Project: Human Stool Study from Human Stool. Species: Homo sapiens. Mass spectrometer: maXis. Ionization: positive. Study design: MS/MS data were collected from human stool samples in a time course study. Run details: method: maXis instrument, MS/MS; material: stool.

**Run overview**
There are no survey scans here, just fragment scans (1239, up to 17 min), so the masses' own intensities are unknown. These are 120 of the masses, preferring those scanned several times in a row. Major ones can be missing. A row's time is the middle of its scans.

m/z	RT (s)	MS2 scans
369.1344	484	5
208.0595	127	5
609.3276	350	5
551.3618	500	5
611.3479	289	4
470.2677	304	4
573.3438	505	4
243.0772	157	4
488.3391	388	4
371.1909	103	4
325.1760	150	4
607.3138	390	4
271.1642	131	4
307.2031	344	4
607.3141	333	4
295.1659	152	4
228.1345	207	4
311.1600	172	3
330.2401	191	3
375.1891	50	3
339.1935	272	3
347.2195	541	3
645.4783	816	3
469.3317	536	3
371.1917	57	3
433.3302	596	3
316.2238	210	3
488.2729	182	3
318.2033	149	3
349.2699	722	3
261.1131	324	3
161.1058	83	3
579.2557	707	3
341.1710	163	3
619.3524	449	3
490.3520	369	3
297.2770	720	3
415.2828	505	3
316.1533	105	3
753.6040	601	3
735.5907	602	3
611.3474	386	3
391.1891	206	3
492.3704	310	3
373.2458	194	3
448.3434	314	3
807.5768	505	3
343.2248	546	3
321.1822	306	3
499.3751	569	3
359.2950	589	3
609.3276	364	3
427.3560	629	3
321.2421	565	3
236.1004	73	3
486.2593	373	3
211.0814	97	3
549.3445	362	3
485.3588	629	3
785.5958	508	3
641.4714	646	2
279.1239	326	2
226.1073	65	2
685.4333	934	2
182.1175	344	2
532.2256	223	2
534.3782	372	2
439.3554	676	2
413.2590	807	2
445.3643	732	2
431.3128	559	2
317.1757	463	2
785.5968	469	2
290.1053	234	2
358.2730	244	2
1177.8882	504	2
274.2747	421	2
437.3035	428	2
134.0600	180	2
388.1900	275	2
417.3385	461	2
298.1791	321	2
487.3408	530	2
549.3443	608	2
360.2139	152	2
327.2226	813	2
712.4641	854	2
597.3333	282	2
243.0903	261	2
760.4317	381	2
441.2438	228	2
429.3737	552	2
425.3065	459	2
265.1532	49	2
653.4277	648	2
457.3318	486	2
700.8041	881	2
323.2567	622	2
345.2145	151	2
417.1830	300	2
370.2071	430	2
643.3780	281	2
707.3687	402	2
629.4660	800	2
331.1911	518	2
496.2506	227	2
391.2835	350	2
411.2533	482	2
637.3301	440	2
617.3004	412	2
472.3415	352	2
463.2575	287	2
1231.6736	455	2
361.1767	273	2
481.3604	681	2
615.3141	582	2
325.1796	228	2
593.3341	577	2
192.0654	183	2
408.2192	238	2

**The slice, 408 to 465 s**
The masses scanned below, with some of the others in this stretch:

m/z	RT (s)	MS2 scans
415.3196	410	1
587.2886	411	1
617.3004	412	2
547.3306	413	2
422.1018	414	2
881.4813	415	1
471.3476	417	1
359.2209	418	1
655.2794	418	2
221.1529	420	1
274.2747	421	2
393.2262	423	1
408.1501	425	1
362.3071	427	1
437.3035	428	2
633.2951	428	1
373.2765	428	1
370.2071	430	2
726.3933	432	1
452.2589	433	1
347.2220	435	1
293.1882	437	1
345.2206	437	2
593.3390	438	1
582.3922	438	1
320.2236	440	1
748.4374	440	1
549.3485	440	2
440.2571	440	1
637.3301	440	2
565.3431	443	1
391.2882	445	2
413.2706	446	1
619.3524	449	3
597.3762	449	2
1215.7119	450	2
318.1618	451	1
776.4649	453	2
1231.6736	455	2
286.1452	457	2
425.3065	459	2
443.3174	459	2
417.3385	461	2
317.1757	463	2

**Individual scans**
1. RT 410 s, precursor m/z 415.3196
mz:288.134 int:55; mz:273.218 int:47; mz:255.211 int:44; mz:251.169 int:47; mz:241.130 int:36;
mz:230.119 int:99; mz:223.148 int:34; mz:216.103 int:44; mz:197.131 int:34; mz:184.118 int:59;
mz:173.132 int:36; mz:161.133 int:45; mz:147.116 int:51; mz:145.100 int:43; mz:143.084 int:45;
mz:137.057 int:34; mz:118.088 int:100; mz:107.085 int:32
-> Best ion formula, uncertain: C27H43O3+. Some main peaks are unassigned, so the spectrum may be mixed.

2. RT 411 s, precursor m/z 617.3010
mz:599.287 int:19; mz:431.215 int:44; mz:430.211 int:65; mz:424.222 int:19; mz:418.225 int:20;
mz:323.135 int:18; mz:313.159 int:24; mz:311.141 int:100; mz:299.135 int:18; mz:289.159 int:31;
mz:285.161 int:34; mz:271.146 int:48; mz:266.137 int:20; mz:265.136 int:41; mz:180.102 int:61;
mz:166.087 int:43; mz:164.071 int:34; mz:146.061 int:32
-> C34H41N4O7+; most likely C34H40N4O7 as [M+H]+. No structure assigned. This scan alone may not settle the call. (p = 0.85).
Assigned peaks: 146.061 = C9H8NO+; 164.071 = C9H10NO2+; 166.087 = C9H12NO2+; 180.102 = C10H14NO2+; 265.136 = C17H17N2O+; 289.159 = C21H21O+; 299.135 = C12H19N4O5+; 313.159 = C23H21O+; 431.215 = C23H31N2O6+; 599.287 = C34H39N4O6+ (loss of H2O)

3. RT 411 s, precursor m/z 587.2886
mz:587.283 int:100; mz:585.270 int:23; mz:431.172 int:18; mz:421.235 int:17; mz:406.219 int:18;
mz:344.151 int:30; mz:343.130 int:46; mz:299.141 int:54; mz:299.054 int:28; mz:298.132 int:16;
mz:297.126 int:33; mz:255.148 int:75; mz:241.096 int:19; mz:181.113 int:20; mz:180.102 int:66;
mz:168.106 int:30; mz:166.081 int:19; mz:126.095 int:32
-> Best ion formula, uncertain: C33H39N4O6+. This scan alone may not settle the call. (p = 0.72).
Chance of each structure for C33H38N4O6 [M+H]+: CC=C1C(=Cc2[nH]c(C=c3[nH]c(=CC4=NC(=O)C(CC)=C4C)c(C)c3CCC(=O)O)c(CCC(=O)O)c2C)N=C(O)C1C 0.09; CCC1=C(C)C(C=c2[nH]c(=Cc3[nH]c(C=C4NC(=O)C(C)=C4CC)c(C)c3CCC(=O)O)c(CCC(=O)O)c2C)=NC1=O 0.07; other 0.84
Assigned peaks: 166.081 = C4H12N3O4+; 180.102 = C10H14NO2+; 241.096 = C14H13N2O2+; 255.148 = C16H19N2O+; 344.151 = C19H22NO5+; 431.172 = C24H23N4O4+; 587.283 = precursor

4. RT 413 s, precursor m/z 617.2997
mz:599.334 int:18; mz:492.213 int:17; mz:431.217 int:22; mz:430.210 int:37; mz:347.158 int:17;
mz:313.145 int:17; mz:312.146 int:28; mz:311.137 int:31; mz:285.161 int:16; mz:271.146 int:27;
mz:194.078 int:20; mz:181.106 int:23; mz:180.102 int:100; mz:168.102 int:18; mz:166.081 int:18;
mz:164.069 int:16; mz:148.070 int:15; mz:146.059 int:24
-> C34H41N4O7+; most likely C34H40N4O7 as [M+H]+. No structure assigned. This scan alone may not settle the call. (p = 0.83).
Assigned peaks: 146.059 = C9H8NO+; 148.070 = C4H10N3O3+; 166.081 = C4H12N3O4+; 168.102 = C9H14NO2+; 180.102 = C10H14NO2+; 194.078 = C5H12N3O5+; 430.210 = C26H28N3O3+

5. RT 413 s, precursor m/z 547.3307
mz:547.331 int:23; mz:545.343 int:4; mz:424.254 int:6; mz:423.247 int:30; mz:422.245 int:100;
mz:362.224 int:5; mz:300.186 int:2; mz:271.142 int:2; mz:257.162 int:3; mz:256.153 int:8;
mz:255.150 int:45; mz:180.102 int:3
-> C32H43N4O4+; most likely C32H42N4O4 as [M+H]+. No structure assigned. (p = 0.79). Likely class: Tetrapyrroles and derivatives.
Assigned peaks: 255.150 = C16H19N2O+; 362.224 = C23H28N3O+; 547.331 = precursor

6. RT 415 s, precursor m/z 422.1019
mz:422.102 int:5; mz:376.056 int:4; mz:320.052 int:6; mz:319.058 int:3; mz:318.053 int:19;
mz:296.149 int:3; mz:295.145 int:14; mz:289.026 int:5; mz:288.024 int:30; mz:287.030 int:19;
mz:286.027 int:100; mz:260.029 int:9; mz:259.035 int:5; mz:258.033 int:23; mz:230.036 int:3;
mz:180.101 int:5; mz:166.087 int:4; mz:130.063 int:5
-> [M+H]+ of C20H20ClNO7, probably O-Des[2-aminoethyl]-O-carboxymethyl dehydroamlodipine, CCOC(=O)c1c(COCC(=O)O)nc(C)c(C(=O)OC)c1-c1ccccc1Cl. (p = 0.87). Likely class: Benzene and substituted derivatives.
Chance of each structure for C20H20ClNO7 [M+H]+: O-Des[2-aminoethyl]-O-carboxymethyl dehydroamlodipine, CCOC(=O)c1c(COCC(=O)O)nc(C)c(C(=O)OC)c1-c1ccccc1Cl 0.87; other 0.13
Assigned peaks: 166.087 = C9H12NO2+; 180.101 = C10H14NO2+; 258.033 = C14H9ClNO2+; 286.027 = C15H9ClNO3+; 318.053 = C16H13ClNO4+; 320.052 = C12H15ClNO7+; 422.102 = precursor

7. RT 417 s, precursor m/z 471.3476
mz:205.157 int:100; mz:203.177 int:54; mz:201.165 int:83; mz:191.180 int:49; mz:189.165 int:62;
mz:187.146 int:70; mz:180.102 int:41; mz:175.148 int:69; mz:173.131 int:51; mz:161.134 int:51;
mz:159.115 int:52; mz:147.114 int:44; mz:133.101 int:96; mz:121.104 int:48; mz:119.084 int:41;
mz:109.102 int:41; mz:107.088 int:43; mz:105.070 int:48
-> Composition C30H47O4+; not identified further. (p = 1.00). Likely class: Prenol lipids.
Assigned peaks: 105.070 = C8H9+; 109.102 = C8H13+; 119.084 = C9H11+; 133.101 = C10H13+; 159.115 = C12H15+; 161.134 = C12H17+; 173.131 = C13H17+; 175.148 = C13H19+; 187.146 = C14H19+; 189.165 = C14H21+; 191.180 = C14H23+; 201.165 = C15H21+; 203.177 = C15H23+; 205.157 = C14H21O+

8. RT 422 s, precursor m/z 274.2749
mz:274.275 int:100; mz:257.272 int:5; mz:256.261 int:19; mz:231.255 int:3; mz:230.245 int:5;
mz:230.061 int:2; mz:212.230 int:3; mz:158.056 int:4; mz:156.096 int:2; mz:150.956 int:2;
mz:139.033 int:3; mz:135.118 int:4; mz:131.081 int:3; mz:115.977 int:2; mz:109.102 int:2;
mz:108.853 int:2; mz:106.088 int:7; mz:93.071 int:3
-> Best ion formula, uncertain: C16H36NO2+. (p = 0.84).
Chance of each structure for C16H32O2 [M+NH4]+: Palmitic acid, CCCCCCCCCCCCCCCC(=O)O 0.22; other 0.78
Assigned peaks: 93.071 = C7H9+; 106.088 = C4H12NO2+; 109.102 = C8H13+; 135.118 = C10H15+; 230.245 = C14H32NO+ (loss of C2H4O); 256.261 = C16H34NO+ (loss of H2O); 274.275 = precursor

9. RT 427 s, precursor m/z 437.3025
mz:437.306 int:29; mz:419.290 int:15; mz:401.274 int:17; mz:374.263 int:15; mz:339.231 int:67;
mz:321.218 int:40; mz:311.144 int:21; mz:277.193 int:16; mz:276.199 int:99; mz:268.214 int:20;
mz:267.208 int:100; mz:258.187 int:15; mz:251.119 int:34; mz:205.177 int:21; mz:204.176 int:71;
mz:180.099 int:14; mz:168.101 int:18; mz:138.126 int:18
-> Best ion formula, uncertain: C24H41N2O5+. (p = 0.64).
Assigned peaks: 138.126 = C9H16N+; 168.101 = C9H14NO2+; 204.176 = C14H22N+; 258.187 = C17H24NO+; 267.208 = C15H27N2O2+; 276.199 = C17H26NO2+; 419.290 = C24H39N2O4+ (loss of H2O); 437.306 = precursor

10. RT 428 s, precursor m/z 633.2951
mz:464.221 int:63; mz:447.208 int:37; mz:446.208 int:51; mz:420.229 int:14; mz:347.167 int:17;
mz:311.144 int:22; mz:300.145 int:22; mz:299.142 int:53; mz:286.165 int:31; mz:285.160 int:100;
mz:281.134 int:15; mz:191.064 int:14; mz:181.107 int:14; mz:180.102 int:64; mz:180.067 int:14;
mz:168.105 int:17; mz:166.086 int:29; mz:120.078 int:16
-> Composition C34H41N4O8+; not identified further. (p = 0.92). Likely class: Tetrapyrroles and derivatives.
Assigned peaks: 120.078 = C3H10N3O2+; 166.086 = C9H12NO2+; 180.067 = C9H10NO3+; 180.102 = C10H14NO2+; 191.064 = C6H11N2O5+

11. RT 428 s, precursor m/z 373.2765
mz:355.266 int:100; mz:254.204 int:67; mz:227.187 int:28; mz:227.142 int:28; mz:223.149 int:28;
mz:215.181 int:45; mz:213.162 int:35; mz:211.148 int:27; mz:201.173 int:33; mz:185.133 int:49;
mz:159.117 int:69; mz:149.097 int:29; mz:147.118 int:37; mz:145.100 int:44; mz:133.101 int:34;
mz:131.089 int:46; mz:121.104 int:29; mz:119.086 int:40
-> Best ion formula, uncertain: C24H37O3+. (p = 0.84). Likely class: Steroids and steroid derivatives.
Assigned peaks: 119.086 = C9H11+; 133.101 = C10H13+; 145.100 = C11H13+; 147.118 = C11H15+; 149.097 = C10H13O+; 159.117 = C12H15+; 185.133 = C14H17+; 211.148 = C16H19+; 213.162 = C16H21+; 215.181 = C16H23+; 227.142 = C16H19O+; 355.266 = C24H35O2+ (loss of H2O)

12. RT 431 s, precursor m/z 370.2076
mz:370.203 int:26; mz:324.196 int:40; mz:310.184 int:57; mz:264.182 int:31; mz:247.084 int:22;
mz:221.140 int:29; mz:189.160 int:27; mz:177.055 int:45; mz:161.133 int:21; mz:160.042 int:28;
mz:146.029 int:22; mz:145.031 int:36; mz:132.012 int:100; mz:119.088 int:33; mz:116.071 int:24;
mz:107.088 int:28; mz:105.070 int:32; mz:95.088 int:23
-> Best ion formula, uncertain: C19H32NO4S+. This scan alone may not settle the call. (p = 0.73).
Assigned peaks: 105.070 = C8H9+; 116.071 = C5H10NO2+; 119.088 = C6H15S+; 132.012 = C4H6NO2S+; 145.031 = C6H9O2S+; 160.042 = C6H10NO2S+; 161.133 = C12H17+; 177.055 = C10H9O3+; 310.184 = C17H28NO2S+ (loss of C2H4O2); 324.196 = C18H30NO2S+ (loss of CH2O2); 370.203 = precursor

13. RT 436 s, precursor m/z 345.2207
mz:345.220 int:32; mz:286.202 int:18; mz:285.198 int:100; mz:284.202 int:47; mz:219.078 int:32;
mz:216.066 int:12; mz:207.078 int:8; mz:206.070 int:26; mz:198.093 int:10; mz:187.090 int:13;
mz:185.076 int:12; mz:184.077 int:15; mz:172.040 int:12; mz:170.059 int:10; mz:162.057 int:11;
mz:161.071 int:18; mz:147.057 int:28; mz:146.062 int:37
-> C20H29N2O3+; most likely C20H28N2O3 as [M+H]+. No structure assigned. (p = 0.84).
Assigned peaks: 146.062 = C9H8NO+; 147.057 = C8H7N2O+; 161.071 = C9H9N2O+; 170.059 = C11H8NO+; 172.040 = C10H6NO2+; 184.077 = C12H10NO+; 198.093 = C13H12NO+; 207.078 = C10H11N2O3+; 216.066 = C12H10NO3+; 219.078 = C11H11N2O3+; 284.202 = C19H26NO+ (loss of CH3NO2); 285.198 = C18H25N2O+ (loss of C2H4O2); 345.220 = precursor

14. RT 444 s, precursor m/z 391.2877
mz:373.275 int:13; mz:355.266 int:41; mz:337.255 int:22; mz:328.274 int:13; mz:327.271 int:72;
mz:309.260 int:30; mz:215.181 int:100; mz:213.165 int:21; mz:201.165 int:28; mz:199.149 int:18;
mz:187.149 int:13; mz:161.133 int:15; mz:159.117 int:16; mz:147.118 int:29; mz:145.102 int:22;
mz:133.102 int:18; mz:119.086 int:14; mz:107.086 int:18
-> C24H39O4+; most likely C24H38O4 as [M+H]+. No structure assigned. (p = 0.84). Likely class: Steroids and steroid derivatives.
Assigned peaks: 107.086 = C8H11+; 119.086 = C9H11+; 133.102 = C10H13+; 145.102 = C11H13+; 147.118 = C11H15+; 159.117 = C12H15+; 161.133 = C12H17+; 187.149 = C14H19+; 199.149 = C15H19+; 201.165 = C15H21+; 213.165 = C16H21+; 215.181 = C16H23+; 309.260 = C23H33+; 327.271 = C23H35O+ (loss of CH2O2 + H2O); 337.255 = C24H33O+ (loss of 3 H2O); 355.266 = C24H35O2+ (loss of 2 H2O); 373.275 = C24H37O3+ (loss of H2O)

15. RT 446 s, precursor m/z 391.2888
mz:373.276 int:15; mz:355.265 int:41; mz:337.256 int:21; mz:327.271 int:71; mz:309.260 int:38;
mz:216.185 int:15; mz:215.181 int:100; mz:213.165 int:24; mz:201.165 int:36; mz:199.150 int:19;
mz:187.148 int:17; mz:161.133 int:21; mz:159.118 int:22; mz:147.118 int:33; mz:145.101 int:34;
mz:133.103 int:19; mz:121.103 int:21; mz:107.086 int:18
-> C24H39O4+; most likely C24H38O4 as [M+H]+. No structure assigned. (p = 0.84). Likely class: Steroids and steroid derivatives.
Assigned peaks: 107.086 = C8H11+; 121.103 = C9H13+; 133.103 = C10H13+; 145.101 = C11H13+; 147.118 = C11H15+; 159.118 = C12H15+; 161.133 = C12H17+; 187.148 = C14H19+; 199.150 = C15H19+; 201.165 = C15H21+; 213.165 = C16H21+; 215.181 = C16H23+; 309.260 = C23H33+; 327.271 = C23H35O+ (loss of CH2O2 + H2O); 337.256 = C24H33O+ (loss of 3 H2O); 355.265 = C24H35O2+ (loss of 2 H2O); 373.276 = C24H37O3+ (loss of H2O)

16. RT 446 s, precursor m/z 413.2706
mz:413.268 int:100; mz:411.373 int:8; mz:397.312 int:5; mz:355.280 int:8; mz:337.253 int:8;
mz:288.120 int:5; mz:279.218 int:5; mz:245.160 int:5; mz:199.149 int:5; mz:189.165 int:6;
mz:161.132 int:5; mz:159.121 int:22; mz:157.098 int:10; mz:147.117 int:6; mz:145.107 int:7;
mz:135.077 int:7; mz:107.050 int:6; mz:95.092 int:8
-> Comes out with scan 14, and the two masses fit one molecule, C24H38O4, as [M+H]+ there and [M+Na]+ here. So this ion is probably C24H38NaO4+.

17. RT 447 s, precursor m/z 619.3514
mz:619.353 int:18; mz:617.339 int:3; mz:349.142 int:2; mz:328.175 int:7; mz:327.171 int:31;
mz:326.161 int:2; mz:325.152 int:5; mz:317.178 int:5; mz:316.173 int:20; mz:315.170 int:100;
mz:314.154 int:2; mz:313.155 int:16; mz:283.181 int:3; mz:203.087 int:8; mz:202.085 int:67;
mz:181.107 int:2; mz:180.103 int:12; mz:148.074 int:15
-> [M+Na]+ of C33H48N4O6, probably Stercobilinogen, CCC1C(=O)NC(Cc2[nH]c(Cc3[nH]c(CC4NC(=O)C(C)C4CC)c(C)c3CCC(=O)O)c(CCC(=O)O)c2C)C1C. (p = 0.75).
Chance of each structure for C33H48N4O6 [M+Na]+: Stercobilinogen, CCC1C(=O)NC(Cc2[nH]c(Cc3[nH]c(CC4NC(=O)C(C)C4CC)c(C)c3CCC(=O)O)c(CCC(=O)O)c2C)C1C 0.75; other 0.25
Assigned peaks: 180.103 = C10H14NO2+; 619.353 = precursor

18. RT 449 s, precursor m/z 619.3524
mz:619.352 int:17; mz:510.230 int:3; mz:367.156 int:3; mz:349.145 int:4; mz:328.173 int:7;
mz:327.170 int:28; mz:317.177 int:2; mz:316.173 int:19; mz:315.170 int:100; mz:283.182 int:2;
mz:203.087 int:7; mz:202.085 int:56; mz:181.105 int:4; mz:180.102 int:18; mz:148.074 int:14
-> [M+Na]+ of C33H48N4O6, probably Stercobilinogen, CCC1C(=O)NC(Cc2[nH]c(Cc3[nH]c(CC4NC(=O)C(C)C4CC)c(C)c3CCC(=O)O)c(CCC(=O)O)c2C)C1C. (p = 0.75).
Chance of each structure for C33H48N4O6 [M+Na]+: Stercobilinogen, CCC1C(=O)NC(Cc2[nH]c(Cc3[nH]c(CC4NC(=O)C(C)C4CC)c(C)c3CCC(=O)O)c(CCC(=O)O)c2C)C1C 0.75; other 0.25
Assigned peaks: 180.102 = C10H14NO2+; 619.352 = precursor

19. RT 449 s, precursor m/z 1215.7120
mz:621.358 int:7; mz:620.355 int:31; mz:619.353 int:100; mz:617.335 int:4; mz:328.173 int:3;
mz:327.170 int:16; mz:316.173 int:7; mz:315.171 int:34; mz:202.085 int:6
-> Appears at about the same time as scan 17, and together they fit one molecule, C33H48N4O6, as [M+Na]+ there and [2M+Na]+ here. The ion is then C66H96N8NaO12+.

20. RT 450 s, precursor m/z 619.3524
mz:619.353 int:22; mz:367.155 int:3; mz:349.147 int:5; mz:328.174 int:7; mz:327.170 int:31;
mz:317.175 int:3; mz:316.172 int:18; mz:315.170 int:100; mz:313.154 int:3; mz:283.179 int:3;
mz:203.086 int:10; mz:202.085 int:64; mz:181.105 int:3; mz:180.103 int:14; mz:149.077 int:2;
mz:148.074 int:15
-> [M+Na]+ of C33H48N4O6, probably Stercobilinogen, CCC1C(=O)NC(Cc2[nH]c(Cc3[nH]c(CC4NC(=O)C(C)C4CC)c(C)c3CCC(=O)O)c(CCC(=O)O)c2C)C1C. (p = 0.76).
Chance of each structure for C33H48N4O6 [M+Na]+: Stercobilinogen, CCC1C(=O)NC(Cc2[nH]c(Cc3[nH]c(CC4NC(=O)C(C)C4CC)c(C)c3CCC(=O)O)c(CCC(=O)O)c2C)C1C 0.76; other 0.24
Assigned peaks: 180.103 = C10H14NO2+; 619.353 = precursor

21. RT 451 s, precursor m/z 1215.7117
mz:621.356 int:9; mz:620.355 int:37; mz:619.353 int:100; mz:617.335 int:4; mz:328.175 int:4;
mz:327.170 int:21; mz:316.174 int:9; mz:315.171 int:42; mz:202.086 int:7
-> Comes out with scan 17, and together they fit one molecule, C33H48N4O6, as [M+Na]+ there and [2M+Na]+ here. The ion is then C66H96N8NaO12+.

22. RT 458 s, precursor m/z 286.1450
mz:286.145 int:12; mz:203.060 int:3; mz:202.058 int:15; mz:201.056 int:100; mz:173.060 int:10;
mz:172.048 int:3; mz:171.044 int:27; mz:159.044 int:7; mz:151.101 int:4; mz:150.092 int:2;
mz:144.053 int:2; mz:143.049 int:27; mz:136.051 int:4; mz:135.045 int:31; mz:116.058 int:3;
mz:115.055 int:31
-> Composition C17H20NO3+; not identified further. (p = 1.00). Likely class: Benzodioxoles.
Assigned peaks: 115.055 = C9H7+; 135.045 = C8H7O2+; 143.049 = C10H7O+; 159.044 = C10H7O2+; 171.044 = C11H7O2+; 173.060 = C11H9O2+; 201.056 = C12H9O3+ (loss of C5H11N); 286.145 = precursor

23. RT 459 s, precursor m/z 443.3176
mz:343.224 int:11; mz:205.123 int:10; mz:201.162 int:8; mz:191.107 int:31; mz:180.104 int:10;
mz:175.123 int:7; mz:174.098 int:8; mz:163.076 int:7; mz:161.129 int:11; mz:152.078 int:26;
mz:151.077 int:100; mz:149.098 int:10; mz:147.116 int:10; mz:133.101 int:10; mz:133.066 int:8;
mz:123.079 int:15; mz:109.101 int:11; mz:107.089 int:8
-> Best ion formula, uncertain: C28H43O4+. This scan alone may not settle the call. (p = 0.79).
Chance of each structure for C28H42O4 [M+H]+: CC(=CCCC(C)=CCCC1(C)CCc2cc(O)c(C)c(C)c2O1)CCC=C(CO)CO 0.11; CC(=CCCC1(C)CCc2c(C)c(O)cc(C)c2O1)CCC=C(C)CCCC(C)C(=O)O 0.05; atomaric acid, COc1cc(C)c(O)c(CC2(C)C(C)CCC3(C)C(CCC(=O)O)C(=C(C)C)CCC23)c1 0.04; other 0.80
Assigned peaks: 109.101 = C8H13+; 123.079 = C8H11O+; 133.066 = C9H9O+; 133.101 = C10H13+; 147.116 = C11H15+; 149.098 = C10H13O+; 151.077 = C9H11O2+; 163.076 = C10H11O2+; 191.107 = C12H15O2+; 201.162 = C15H21+; 205.123 = C13H17O2+; 343.224 = C22H31O3+

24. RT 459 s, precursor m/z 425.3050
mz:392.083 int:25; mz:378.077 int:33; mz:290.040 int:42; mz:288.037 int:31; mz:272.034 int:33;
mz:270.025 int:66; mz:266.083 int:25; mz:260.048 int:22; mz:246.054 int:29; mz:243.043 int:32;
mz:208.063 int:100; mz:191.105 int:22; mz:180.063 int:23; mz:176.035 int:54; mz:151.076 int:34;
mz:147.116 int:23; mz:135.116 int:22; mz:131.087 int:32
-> Best ion formula, uncertain: C28H41O3+. This ion alone may not settle the call. Some main peaks are unassigned, so the spectrum may be mixed.

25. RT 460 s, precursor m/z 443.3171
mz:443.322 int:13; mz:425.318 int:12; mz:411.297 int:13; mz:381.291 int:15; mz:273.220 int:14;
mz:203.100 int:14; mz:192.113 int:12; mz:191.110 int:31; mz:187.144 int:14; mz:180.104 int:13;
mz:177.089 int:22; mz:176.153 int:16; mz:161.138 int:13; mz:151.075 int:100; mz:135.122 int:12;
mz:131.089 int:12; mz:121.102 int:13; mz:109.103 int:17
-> Best ion formula, uncertain: C28H43O4+. This scan alone may not settle the call. Some main peaks are unassigned, so the spectrum may be mixed.

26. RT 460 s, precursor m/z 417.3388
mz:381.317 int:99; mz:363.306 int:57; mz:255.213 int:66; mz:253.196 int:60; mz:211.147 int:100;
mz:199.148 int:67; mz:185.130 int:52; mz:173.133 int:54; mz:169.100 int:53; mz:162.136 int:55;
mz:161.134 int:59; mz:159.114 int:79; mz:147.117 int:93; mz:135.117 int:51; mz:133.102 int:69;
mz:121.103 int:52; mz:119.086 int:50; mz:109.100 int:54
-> [M+H-2H2O]+ of C27H48O5; a weak lead is 5beta-cholestane-3alpha,7alpha,12alpha,24,26-pentol, CC(CO)C(O)CCC(C)C1CCC2C3C(O)CC4CC(O)CCC4(C)C3CC(O)C12C or something close to it. (p = 0.70). Likely class: Steroids and steroid derivatives.
Assigned peaks: 109.100 = C8H13+; 119.086 = C9H11+; 133.102 = C10H13+; 135.117 = C10H15+; 147.117 = C11H15+; 161.134 = C12H17+; 169.100 = C13H13+; 173.133 = C13H17+; 199.148 = C15H19+; 211.147 = C16H19+; 255.213 = C19H27+; 363.306 = C27H39+ (loss of 3 H2O); 381.317 = C27H41O+ (loss of 2 H2O)

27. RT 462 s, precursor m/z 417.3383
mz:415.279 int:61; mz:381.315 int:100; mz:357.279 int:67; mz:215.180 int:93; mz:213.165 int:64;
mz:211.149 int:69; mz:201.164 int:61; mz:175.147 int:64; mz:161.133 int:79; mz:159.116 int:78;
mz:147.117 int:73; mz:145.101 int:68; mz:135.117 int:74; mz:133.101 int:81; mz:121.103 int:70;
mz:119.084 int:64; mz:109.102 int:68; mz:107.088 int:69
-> [M+H-2H2O]+ of C27H48O5; a weak lead is 5beta-cholestane-3alpha,7alpha,12alpha,24,26-pentol, CC(CO)C(O)CCC(C)C1CCC2C3C(O)CC4CC(O)CCC4(C)C3CC(O)C12C or something close to it. (p = 0.69). Likely class: Steroids and steroid derivatives.
Assigned peaks: 109.102 = C8H13+; 119.084 = C9H11+; 121.103 = C9H13+; 133.101 = C10H13+; 135.117 = C10H15+; 145.101 = C11H13+; 147.117 = C11H15+; 159.116 = C12H15+; 161.133 = C12H17+; 175.147 = C13H19+; 201.164 = C15H21+; 211.149 = C16H19+; 213.165 = C16H21+; 215.180 = C16H23+; 357.279 = C24H37O2+ (loss of C3H8O); 381.315 = C27H41O+ (loss of 2 H2O)

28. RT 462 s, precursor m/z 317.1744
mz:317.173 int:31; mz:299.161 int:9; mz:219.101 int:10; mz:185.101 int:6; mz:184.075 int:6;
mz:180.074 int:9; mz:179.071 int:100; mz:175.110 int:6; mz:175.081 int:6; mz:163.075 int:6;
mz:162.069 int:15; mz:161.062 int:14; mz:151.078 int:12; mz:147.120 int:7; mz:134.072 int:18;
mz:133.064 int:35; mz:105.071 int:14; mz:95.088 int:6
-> Composition C19H25O4+; not identified further. (p = 0.99).
Assigned peaks: 105.071 = C8H9+; 133.064 = C9H9O+; 175.110 = C12H15O+; 179.071 = C10H11O3+; 219.101 = C13H15O3+ (loss of C6H10O); 299.161 = C19H23O3+ (loss of H2O); 317.173 = precursor

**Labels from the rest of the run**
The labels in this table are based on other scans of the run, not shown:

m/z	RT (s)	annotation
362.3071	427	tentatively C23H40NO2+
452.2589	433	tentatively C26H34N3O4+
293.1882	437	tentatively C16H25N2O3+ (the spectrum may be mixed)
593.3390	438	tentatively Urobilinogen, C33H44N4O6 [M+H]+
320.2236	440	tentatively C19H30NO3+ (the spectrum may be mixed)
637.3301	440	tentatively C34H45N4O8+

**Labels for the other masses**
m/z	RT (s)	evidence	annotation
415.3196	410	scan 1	tentatively C27H43O3+ (the spectrum may be mixed)
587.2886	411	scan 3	tentatively C33H39N4O6+
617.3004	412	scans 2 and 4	probably C34H40N4O7 [M+H]+
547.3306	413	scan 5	probably C32H42N4O4 [M+H]+
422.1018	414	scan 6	likely O-Des[2-aminoethyl]-O-carboxymethyl dehydroamlodipine, C20H20ClNO7 [M+H]+
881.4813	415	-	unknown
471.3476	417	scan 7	C30H47O4+
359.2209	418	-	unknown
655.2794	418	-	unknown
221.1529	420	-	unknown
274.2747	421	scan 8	tentatively C16H36NO2+
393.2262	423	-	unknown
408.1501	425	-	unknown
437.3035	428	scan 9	tentatively C24H41N2O5+
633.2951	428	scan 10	C34H41N4O8+
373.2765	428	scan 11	tentatively C24H37O3+
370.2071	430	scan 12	tentatively C19H32NO4S+
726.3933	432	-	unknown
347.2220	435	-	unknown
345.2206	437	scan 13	probably C20H28N2O3 [M+H]+
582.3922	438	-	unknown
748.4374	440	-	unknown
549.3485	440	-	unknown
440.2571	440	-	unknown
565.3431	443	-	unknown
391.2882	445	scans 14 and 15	probably C24H38O4 [M+H]+
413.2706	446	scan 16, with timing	probably [M+Na]+ of the molecule that gives 391.2882 (C24H38O4)
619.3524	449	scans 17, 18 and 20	likely Stercobilinogen, C33H48N4O6 [M+Na]+
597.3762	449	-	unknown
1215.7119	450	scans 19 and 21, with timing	probably [2M+Na]+ of the molecule that gives 619.3524 (likely Stercobilinogen)
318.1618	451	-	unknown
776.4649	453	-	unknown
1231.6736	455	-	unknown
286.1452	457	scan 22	C17H20NO3+
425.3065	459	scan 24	tentatively C28H41O3+ (the spectrum may be mixed)
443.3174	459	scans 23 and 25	tentatively C28H43O4+
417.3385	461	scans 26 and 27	tentatively 5beta-cholestane-3alpha,7alpha,12alpha,24,26-pentol or an isomer, C27H48O5 [M+H-2H2O]+
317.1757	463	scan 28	C19H25O4+

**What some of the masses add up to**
- At 445 s, 2 masses probably come from one molecule, C24H38O4: 391.2882 [M+H]+ and 413.2706 [M+Na]+.
- At 449 s, 2 masses probably come from one molecule, likely Stercobilinogen (C33H48N4O6): 619.3524 [M+Na]+ and 1215.7119 [2M+Na]+.